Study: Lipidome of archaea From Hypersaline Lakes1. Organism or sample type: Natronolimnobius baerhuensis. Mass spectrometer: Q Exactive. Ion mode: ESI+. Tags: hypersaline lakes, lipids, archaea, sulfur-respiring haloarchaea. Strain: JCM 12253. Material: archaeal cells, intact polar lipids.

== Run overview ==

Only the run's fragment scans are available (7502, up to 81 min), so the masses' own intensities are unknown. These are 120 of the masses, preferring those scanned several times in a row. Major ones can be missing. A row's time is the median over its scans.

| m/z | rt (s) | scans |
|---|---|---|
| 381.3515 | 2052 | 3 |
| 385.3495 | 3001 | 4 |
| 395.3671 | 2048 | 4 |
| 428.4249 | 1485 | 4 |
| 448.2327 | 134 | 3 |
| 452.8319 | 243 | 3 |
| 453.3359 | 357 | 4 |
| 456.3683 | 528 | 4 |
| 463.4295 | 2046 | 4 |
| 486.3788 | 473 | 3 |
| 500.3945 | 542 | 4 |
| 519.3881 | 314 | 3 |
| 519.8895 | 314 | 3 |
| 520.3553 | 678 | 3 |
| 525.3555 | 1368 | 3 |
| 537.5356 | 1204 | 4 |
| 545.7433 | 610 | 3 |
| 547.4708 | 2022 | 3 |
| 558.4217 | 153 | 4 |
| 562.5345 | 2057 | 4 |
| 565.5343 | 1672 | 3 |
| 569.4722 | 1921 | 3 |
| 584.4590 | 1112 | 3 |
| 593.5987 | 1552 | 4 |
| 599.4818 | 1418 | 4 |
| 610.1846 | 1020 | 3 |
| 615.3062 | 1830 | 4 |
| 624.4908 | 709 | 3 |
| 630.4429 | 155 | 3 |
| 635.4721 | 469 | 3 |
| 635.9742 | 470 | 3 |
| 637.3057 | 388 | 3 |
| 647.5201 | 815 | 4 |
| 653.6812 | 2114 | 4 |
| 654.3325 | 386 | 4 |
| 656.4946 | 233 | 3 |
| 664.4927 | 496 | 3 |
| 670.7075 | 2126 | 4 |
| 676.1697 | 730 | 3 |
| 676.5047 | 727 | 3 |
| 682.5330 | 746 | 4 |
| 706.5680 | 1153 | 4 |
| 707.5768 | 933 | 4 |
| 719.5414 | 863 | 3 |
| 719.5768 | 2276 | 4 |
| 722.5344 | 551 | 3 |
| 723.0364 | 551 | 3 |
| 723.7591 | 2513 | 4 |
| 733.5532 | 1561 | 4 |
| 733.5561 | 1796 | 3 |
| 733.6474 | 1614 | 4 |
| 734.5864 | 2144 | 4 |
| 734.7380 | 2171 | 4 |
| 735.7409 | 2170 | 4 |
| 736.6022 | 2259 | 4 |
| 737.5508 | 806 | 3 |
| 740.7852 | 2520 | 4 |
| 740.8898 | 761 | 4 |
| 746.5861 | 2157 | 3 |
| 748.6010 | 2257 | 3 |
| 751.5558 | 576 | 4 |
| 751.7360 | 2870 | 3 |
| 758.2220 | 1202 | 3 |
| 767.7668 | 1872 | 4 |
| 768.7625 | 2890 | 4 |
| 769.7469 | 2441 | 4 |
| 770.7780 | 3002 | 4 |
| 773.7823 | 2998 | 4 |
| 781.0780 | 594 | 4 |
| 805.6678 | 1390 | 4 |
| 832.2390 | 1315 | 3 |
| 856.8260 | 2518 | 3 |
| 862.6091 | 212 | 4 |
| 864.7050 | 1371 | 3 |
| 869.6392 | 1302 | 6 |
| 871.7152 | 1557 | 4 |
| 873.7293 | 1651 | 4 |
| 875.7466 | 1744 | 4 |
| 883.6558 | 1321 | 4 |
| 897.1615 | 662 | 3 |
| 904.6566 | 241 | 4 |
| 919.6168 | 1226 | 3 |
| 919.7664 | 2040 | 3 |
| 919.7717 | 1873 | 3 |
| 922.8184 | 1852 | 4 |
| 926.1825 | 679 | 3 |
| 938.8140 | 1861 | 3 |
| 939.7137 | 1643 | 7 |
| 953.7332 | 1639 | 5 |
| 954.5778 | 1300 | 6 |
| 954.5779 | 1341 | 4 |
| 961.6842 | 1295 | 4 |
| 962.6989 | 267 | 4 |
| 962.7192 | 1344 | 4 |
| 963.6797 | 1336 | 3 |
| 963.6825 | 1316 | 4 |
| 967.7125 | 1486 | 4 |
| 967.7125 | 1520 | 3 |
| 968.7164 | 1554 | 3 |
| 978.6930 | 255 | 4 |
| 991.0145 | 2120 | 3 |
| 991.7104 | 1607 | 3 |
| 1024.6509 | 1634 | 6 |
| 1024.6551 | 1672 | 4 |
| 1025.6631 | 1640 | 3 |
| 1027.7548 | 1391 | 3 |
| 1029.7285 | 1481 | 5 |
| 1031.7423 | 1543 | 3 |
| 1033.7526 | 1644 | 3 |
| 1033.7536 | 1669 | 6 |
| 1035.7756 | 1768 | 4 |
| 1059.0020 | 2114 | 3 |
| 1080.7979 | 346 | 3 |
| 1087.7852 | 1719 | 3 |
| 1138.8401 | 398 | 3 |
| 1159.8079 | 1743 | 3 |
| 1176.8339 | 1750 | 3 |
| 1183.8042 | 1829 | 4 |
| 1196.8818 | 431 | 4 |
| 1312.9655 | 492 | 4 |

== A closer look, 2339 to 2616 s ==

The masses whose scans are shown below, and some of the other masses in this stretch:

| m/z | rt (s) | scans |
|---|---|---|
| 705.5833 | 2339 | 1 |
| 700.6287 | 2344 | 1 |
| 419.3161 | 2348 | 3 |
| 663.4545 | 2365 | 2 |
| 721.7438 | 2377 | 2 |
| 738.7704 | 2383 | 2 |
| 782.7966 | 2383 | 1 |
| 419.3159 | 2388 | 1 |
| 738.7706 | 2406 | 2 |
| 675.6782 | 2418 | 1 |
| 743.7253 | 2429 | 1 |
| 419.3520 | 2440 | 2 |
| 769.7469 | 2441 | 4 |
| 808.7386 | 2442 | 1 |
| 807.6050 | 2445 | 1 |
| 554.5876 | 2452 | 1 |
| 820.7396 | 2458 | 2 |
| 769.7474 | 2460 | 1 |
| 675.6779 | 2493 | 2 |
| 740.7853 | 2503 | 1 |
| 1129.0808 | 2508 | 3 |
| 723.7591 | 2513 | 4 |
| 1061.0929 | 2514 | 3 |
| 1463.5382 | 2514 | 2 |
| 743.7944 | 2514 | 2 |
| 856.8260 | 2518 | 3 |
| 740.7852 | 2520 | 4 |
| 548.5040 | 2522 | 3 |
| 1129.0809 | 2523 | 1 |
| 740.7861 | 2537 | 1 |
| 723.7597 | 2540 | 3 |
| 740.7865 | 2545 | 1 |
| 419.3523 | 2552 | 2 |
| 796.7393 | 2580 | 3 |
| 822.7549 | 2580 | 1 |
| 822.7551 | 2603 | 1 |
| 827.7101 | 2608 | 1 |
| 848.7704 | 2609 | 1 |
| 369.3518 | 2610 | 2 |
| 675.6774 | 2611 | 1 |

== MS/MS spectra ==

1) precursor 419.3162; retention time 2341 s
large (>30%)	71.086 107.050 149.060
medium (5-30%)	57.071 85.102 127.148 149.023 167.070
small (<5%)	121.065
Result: Ion C26H43O4+, likely [M+H]+ of C26H42O4; structure open.
Assigned peaks: 57.071 C4H9+; 71.086 C5H11+; 85.102 C6H13+; 107.050 C7H7O+; 121.065 C8H9O+; 127.148 C9H19+; 149.023 C8H5O3+; 149.060 C9H9O2+; 167.070 C9H11O3+

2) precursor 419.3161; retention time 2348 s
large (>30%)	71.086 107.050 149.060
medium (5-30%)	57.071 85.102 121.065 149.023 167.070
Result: Ion C26H43O4+, likely [M+H]+ of C26H42O4; structure open.
Assigned peaks: 57.071 C4H9+; 71.086 C5H11+; 85.102 C6H13+; 107.050 C7H7O+; 121.065 C8H9O+; 149.023 C8H5O3+; 149.060 C9H9O2+; 167.070 C9H11O3+

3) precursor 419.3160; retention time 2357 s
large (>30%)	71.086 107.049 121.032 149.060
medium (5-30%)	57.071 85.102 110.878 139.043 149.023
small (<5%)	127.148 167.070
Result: Ion C26H43O4+, likely [M+H]+ of C26H42O4; structure open.
Assigned peaks: 57.071 C4H9+; 71.086 C5H11+; 85.102 C6H13+; 107.049 C7H7O+; 127.148 C9H19+; 149.023 C8H5O3+; 149.060 C9H9O2+; 167.070 C9H11O3+

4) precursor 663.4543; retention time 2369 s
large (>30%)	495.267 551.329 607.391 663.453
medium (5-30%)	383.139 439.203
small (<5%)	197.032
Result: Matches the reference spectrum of Tris(2,4-di-tert-butylphenyl)phosphate. Formula C42H63O4P, ion [M+H]+, structure CC(C)(C)c1ccc(OP(=O)(Oc2ccc(C(C)(C)C)cc2C(C)(C)C)Oc2ccc(C(C)(C)C)cc2C(C)(C)C)c(C(C)(C)C)c1. Class: Organic acids and derivatives > Organic phosphoric acids and derivatives.
Assigned peaks: 495.267 C30H40O4P+ (loss of C12H24); 551.329 C34H48O4P+ (loss of C8H16); 663.453 precursor

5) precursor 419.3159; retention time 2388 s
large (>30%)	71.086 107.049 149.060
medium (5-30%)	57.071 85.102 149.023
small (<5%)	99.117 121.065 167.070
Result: Ion C26H43O4+, likely [M+H]+ of C26H42O4; structure open.
Assigned peaks: 57.071 C4H9+; 71.086 C5H11+; 85.102 C6H13+; 99.117 C7H15+; 107.049 C7H7O+; 121.065 C8H9O+; 149.023 C8H5O3+; 149.060 C9H9O2+; 167.070 C9H11O3+

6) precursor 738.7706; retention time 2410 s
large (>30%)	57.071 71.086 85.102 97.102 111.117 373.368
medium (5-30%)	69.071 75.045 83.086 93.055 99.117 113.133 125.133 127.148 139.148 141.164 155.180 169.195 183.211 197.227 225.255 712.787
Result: By mass alone: 169.195 C12H25+, 155.180 C11H23+, 141.164 C10H21+, 127.148 C9H19+, 125.133 C9H17+, 113.133 C8H17+, 111.117 C8H15+, 99.117 C7H15+, 97.102 C7H13+, 93.055 C3H9O3+, 85.102 C6H13+, 83.086 C6H11+, 75.045 C3H7O2+, 71.086 C5H11+. No confident formula. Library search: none.

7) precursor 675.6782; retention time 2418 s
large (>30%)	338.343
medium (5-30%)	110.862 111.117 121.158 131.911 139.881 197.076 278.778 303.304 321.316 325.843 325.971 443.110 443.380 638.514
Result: The ion at 338.343 would be the monomer if this is a proton-bound dimer. By mass alone: 111.117 C8H15+. Candidate ion formulas, none certain: C44H87N2O2+ 0.22. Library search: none.

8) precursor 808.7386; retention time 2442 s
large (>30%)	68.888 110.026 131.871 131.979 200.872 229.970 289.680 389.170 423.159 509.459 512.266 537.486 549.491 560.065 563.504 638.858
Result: [M+NH4]+ of TG 47:1, C50H94O6 (rule-based lipid annotation). Sum composition; the individual chains are not resolved.
Assigned peaks: 509.459 C32H61O4+; 549.491 C35H65O4+; 563.504 C36H67O4+

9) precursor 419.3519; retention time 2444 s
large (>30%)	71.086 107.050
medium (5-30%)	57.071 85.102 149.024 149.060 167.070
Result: Ion C27H47O3+, likely [M+H]+ of C27H46O3; structure open. Likely class: Fatty Acyls.
Assigned peaks: 57.071 C4H9+; 71.086 C5H11+; 85.102 C6H13+; 107.050 C7H7O+; 149.060 C9H9O2+
Chance of each structure for C27H46O3 [M+H]+: octadecyl 3-(4-hydroxyphenyl)propanoate, CCCCCCCCCCCCCCCCCCOC(=O)CCc1ccc(O)cc1: 0.29; not listed: 0.71

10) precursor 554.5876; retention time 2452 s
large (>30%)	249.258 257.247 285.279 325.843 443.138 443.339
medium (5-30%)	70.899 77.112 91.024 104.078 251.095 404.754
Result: Best ion formula, uncertain: C36H76NO2+.

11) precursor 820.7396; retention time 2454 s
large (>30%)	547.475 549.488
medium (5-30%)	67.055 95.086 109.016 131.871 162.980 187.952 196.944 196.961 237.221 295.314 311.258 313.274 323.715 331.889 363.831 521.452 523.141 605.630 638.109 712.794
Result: Level 3: TG 48:2 | C51H94O6 | [M+NH4]+.
Assigned peaks: 67.055 C5H7+; 95.086 C7H11+; 547.475 C35H63O4+; 549.488 C35H65O4+

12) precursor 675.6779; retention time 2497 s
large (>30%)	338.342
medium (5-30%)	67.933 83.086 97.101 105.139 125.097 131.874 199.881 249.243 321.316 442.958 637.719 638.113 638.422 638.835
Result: The ion at 338.342 would be the monomer if this is a proton-bound dimer. By mass alone: 125.097 C8H13O+, 97.101 C7H13+, 83.086 C6H11+. No confident formula. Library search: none.

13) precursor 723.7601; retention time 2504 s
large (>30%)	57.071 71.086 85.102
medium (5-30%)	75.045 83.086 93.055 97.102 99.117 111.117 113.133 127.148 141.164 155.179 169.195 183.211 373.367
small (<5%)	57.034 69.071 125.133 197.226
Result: Composition C48H99O3+; not identified further.
Assigned peaks: 57.034 C3H5O+; 57.071 C4H9+; 69.071 C5H9+; 71.086 C5H11+; 75.045 C3H7O2+; 83.086 C6H11+; 85.102 C6H13+; 93.055 C3H9O3+; 97.102 C7H13+; 99.117 C7H15+; 111.117 C8H15+; 113.133 C8H17+; 125.133 C9H17+; 127.148 C9H19+; 141.164 C10H21+; 155.179 C11H23+; 169.195 C12H25+; 183.211 C13H27+

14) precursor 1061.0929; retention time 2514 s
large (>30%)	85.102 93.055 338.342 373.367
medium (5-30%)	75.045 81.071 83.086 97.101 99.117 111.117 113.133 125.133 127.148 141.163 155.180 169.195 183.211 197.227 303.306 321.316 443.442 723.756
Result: By mass alone: 169.195 C12H25+, 155.180 C11H23+, 127.148 C9H19+, 125.133 C9H17+, 113.133 C8H17+, 111.117 C8H15+, 99.117 C7H15+, 97.101 C7H13+, 93.055 C3H9O3+, 85.102 C6H13+, 83.086 C6H11+, 81.071 C6H9+, 75.045 C3H7O2+. No confident formula. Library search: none.

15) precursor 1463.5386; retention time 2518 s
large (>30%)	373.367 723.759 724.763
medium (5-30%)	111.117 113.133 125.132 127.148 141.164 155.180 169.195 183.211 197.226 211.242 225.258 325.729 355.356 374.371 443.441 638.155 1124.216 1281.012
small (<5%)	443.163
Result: Composition C96H200NO6+; not identified further. This ion alone may not settle the call. Much of the strong signal is not assigned to this ion.

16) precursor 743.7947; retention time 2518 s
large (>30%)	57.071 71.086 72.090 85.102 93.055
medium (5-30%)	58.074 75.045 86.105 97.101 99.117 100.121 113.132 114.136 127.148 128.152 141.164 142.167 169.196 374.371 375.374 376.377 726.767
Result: By mass alone: 169.196 C12H25+, 141.164 C10H21+, 127.148 C9H19+, 113.132 C8H17+, 99.117 C7H15+, 97.101 C7H13+, 93.055 C3H9O3+, 85.102 C6H13+, 75.045 C3H7O2+, 71.086 C5H11+. No confident formula. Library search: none.

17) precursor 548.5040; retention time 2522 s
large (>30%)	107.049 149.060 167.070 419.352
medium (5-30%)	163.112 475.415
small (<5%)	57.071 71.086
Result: [M+NH4]+ of C35H62O3; probably Irganox 1076, CCCCCCCCCCCCCCCCCCOC(=O)CCc1cc(C(C)(C)C)c(O)c(C(C)(C)C)c1 or a near isomer. Likely class: Fatty Acyls.
Assigned peaks: 57.071 C4H9+; 71.086 C5H11+; 107.049 C7H7O+; 149.060 C9H9O2+; 163.112 C11H15O+; 167.070 C9H11O3+

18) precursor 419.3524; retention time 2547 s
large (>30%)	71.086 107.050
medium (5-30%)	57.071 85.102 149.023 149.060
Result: Ion C27H47O3+, likely [M+H]+ of C27H46O3; structure open. Likely class: Fatty Acyls.
Assigned peaks: 57.071 C4H9+; 71.086 C5H11+; 85.102 C6H13+; 107.050 C7H7O+; 149.060 C9H9O2+
Chance of each structure for C27H46O3 [M+H]+: octadecyl 3-(4-hydroxyphenyl)propanoate, CCCCCCCCCCCCCCCCCCOC(=O)CCc1ccc(O)cc1: 0.29; not listed: 0.71

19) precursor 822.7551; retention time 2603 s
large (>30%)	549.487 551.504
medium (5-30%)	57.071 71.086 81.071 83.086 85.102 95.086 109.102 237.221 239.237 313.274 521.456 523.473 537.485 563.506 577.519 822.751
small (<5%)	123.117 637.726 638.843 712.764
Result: Level 3: TG 48:1 | C51H96O6 | [M+NH4]+. Sum composition; the individual chains are not resolved.
Assigned peaks: 57.071 C4H9+; 71.086 C5H11+; 81.071 C6H9+; 83.086 C6H11+; 85.102 C6H13+; 95.086 C7H11+; 109.102 C8H13+; 123.117 C9H15+; 239.237 C16H31O+; 523.473 C33H63O4+; 551.504 C35H67O4+; 563.506 C36H67O4+; 822.751 precursor

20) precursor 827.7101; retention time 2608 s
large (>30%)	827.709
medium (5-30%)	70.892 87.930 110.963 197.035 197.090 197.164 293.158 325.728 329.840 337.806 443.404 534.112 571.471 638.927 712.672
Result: Appears at about the same time as scan 19, and the two masses fit one molecule, C51H96O6, as [M+NH4]+ there and [M+Na]+ here. The ion is then C51H96NaO6+.

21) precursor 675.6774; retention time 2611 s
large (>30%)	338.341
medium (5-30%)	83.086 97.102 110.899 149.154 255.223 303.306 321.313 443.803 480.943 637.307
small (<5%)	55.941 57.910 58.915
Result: The ion at 338.341 would be the monomer if this is a proton-bound dimer. By mass alone: 97.102 C7H13+, 83.086 C6H11+. No confident formula. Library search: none.

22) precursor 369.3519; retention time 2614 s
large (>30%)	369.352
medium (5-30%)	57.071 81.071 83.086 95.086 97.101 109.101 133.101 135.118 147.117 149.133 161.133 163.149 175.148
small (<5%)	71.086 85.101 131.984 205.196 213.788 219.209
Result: [M+H-2H2O]+ of C27H48O2; a weak lead is 5-beta-cholestan-3-beta,6-beta-diol, CC(C)CCCC(C)C1CCC2C3CC(O)C4CC(O)CCC4(C)C3CCC12C or something close to it. Likely class: Steroids and steroid derivatives.
Assigned peaks: 57.071 C4H9+; 71.086 C5H11+; 81.071 C6H9+; 83.086 C6H11+; 85.101 C6H13+; 95.086 C7H11+; 97.101 C7H13+; 109.101 C8H13+; 133.101 C10H13+; 135.118 C10H15+; 147.117 C11H15+; 149.133 C11H17+; 161.133 C12H17+; 163.149 C12H19+; 175.148 C13H19+ (loss of C14H26); 205.196 C15H25+ (loss of C12H20); 369.352 precursor

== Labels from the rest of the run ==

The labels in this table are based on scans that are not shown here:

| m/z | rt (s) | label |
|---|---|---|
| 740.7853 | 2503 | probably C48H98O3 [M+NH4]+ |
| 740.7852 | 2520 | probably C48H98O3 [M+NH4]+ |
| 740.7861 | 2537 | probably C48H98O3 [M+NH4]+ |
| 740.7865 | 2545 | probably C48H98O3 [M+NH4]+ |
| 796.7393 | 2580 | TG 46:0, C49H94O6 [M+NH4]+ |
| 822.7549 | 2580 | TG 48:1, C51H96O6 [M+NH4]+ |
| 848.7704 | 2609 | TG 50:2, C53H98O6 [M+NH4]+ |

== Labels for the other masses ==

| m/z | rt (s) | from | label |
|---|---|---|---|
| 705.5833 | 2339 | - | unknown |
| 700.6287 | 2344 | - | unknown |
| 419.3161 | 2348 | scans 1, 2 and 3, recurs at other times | probably C26H42O4 [M+H]+ (perhaps background, or a peak's tail) |
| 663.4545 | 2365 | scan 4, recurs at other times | putatively Tris(2,4-di-tert-butylphenyl)phosphate, C42H63O4P [M+H]+, usually a lab contaminant (perhaps background, or a peak's tail) |
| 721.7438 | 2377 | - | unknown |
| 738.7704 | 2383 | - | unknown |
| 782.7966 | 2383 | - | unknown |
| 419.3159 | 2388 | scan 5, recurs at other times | probably C26H42O4 [M+H]+ (perhaps background, or a peak's tail) |
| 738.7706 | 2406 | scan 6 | unknown |
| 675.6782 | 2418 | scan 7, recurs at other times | unknown (perhaps background, or a peak's tail) |
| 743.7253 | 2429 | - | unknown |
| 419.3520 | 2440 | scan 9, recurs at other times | probably C27H46O3 [M+H]+ (perhaps background, or a peak's tail) |
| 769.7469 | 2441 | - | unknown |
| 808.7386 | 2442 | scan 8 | TG 47:1, C50H94O6 [M+NH4]+ |
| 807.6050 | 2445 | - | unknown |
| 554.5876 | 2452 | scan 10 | tentatively C36H76NO2+ |
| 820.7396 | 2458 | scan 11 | TG 48:2, C51H94O6 [M+NH4]+ |
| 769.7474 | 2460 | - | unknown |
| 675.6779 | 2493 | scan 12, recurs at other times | unknown (perhaps background, or a peak's tail) |
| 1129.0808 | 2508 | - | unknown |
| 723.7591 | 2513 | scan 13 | C48H99O3+ |
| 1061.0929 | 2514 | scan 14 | unknown |
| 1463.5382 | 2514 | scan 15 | probably C96H200NO6+ (the spectrum may be mixed) |
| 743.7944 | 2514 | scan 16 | unknown |
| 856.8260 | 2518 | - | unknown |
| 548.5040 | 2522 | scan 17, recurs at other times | likely Irganox 1076 or an isomer, C35H62O3 [M+NH4]+, usually a lab contaminant (perhaps background, or a peak's tail) |
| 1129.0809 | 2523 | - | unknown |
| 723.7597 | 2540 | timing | probably [M+H]+ of the molecule that gives 740.7861 (C48H98O3) |
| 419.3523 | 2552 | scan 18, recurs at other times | probably C27H46O3 [M+H]+ (perhaps background, or a peak's tail) |
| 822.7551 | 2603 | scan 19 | TG 48:1, C51H96O6 [M+NH4]+ |
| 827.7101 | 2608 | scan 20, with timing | probably [M+Na]+ of the molecule that gives 822.7551 (TG 48:1) |
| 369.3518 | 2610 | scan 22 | tentatively 5-beta-cholestan-3-beta,6-beta-diol or an isomer, C27H48O2 [M+H-2H2O]+ |
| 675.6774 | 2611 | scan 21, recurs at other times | unknown (perhaps background, or a peak's tail) |

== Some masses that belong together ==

- At 2537 s, 2 masses probably come from one molecule, C48H98O3: 740.7861 [M+NH4]+ and 723.7597 [M+H]+.
- At 2603 s, 2 masses probably come from one molecule, TG 48:1 (C51H96O6): 822.7551 [M+NH4]+ and 827.7101 [M+Na]+.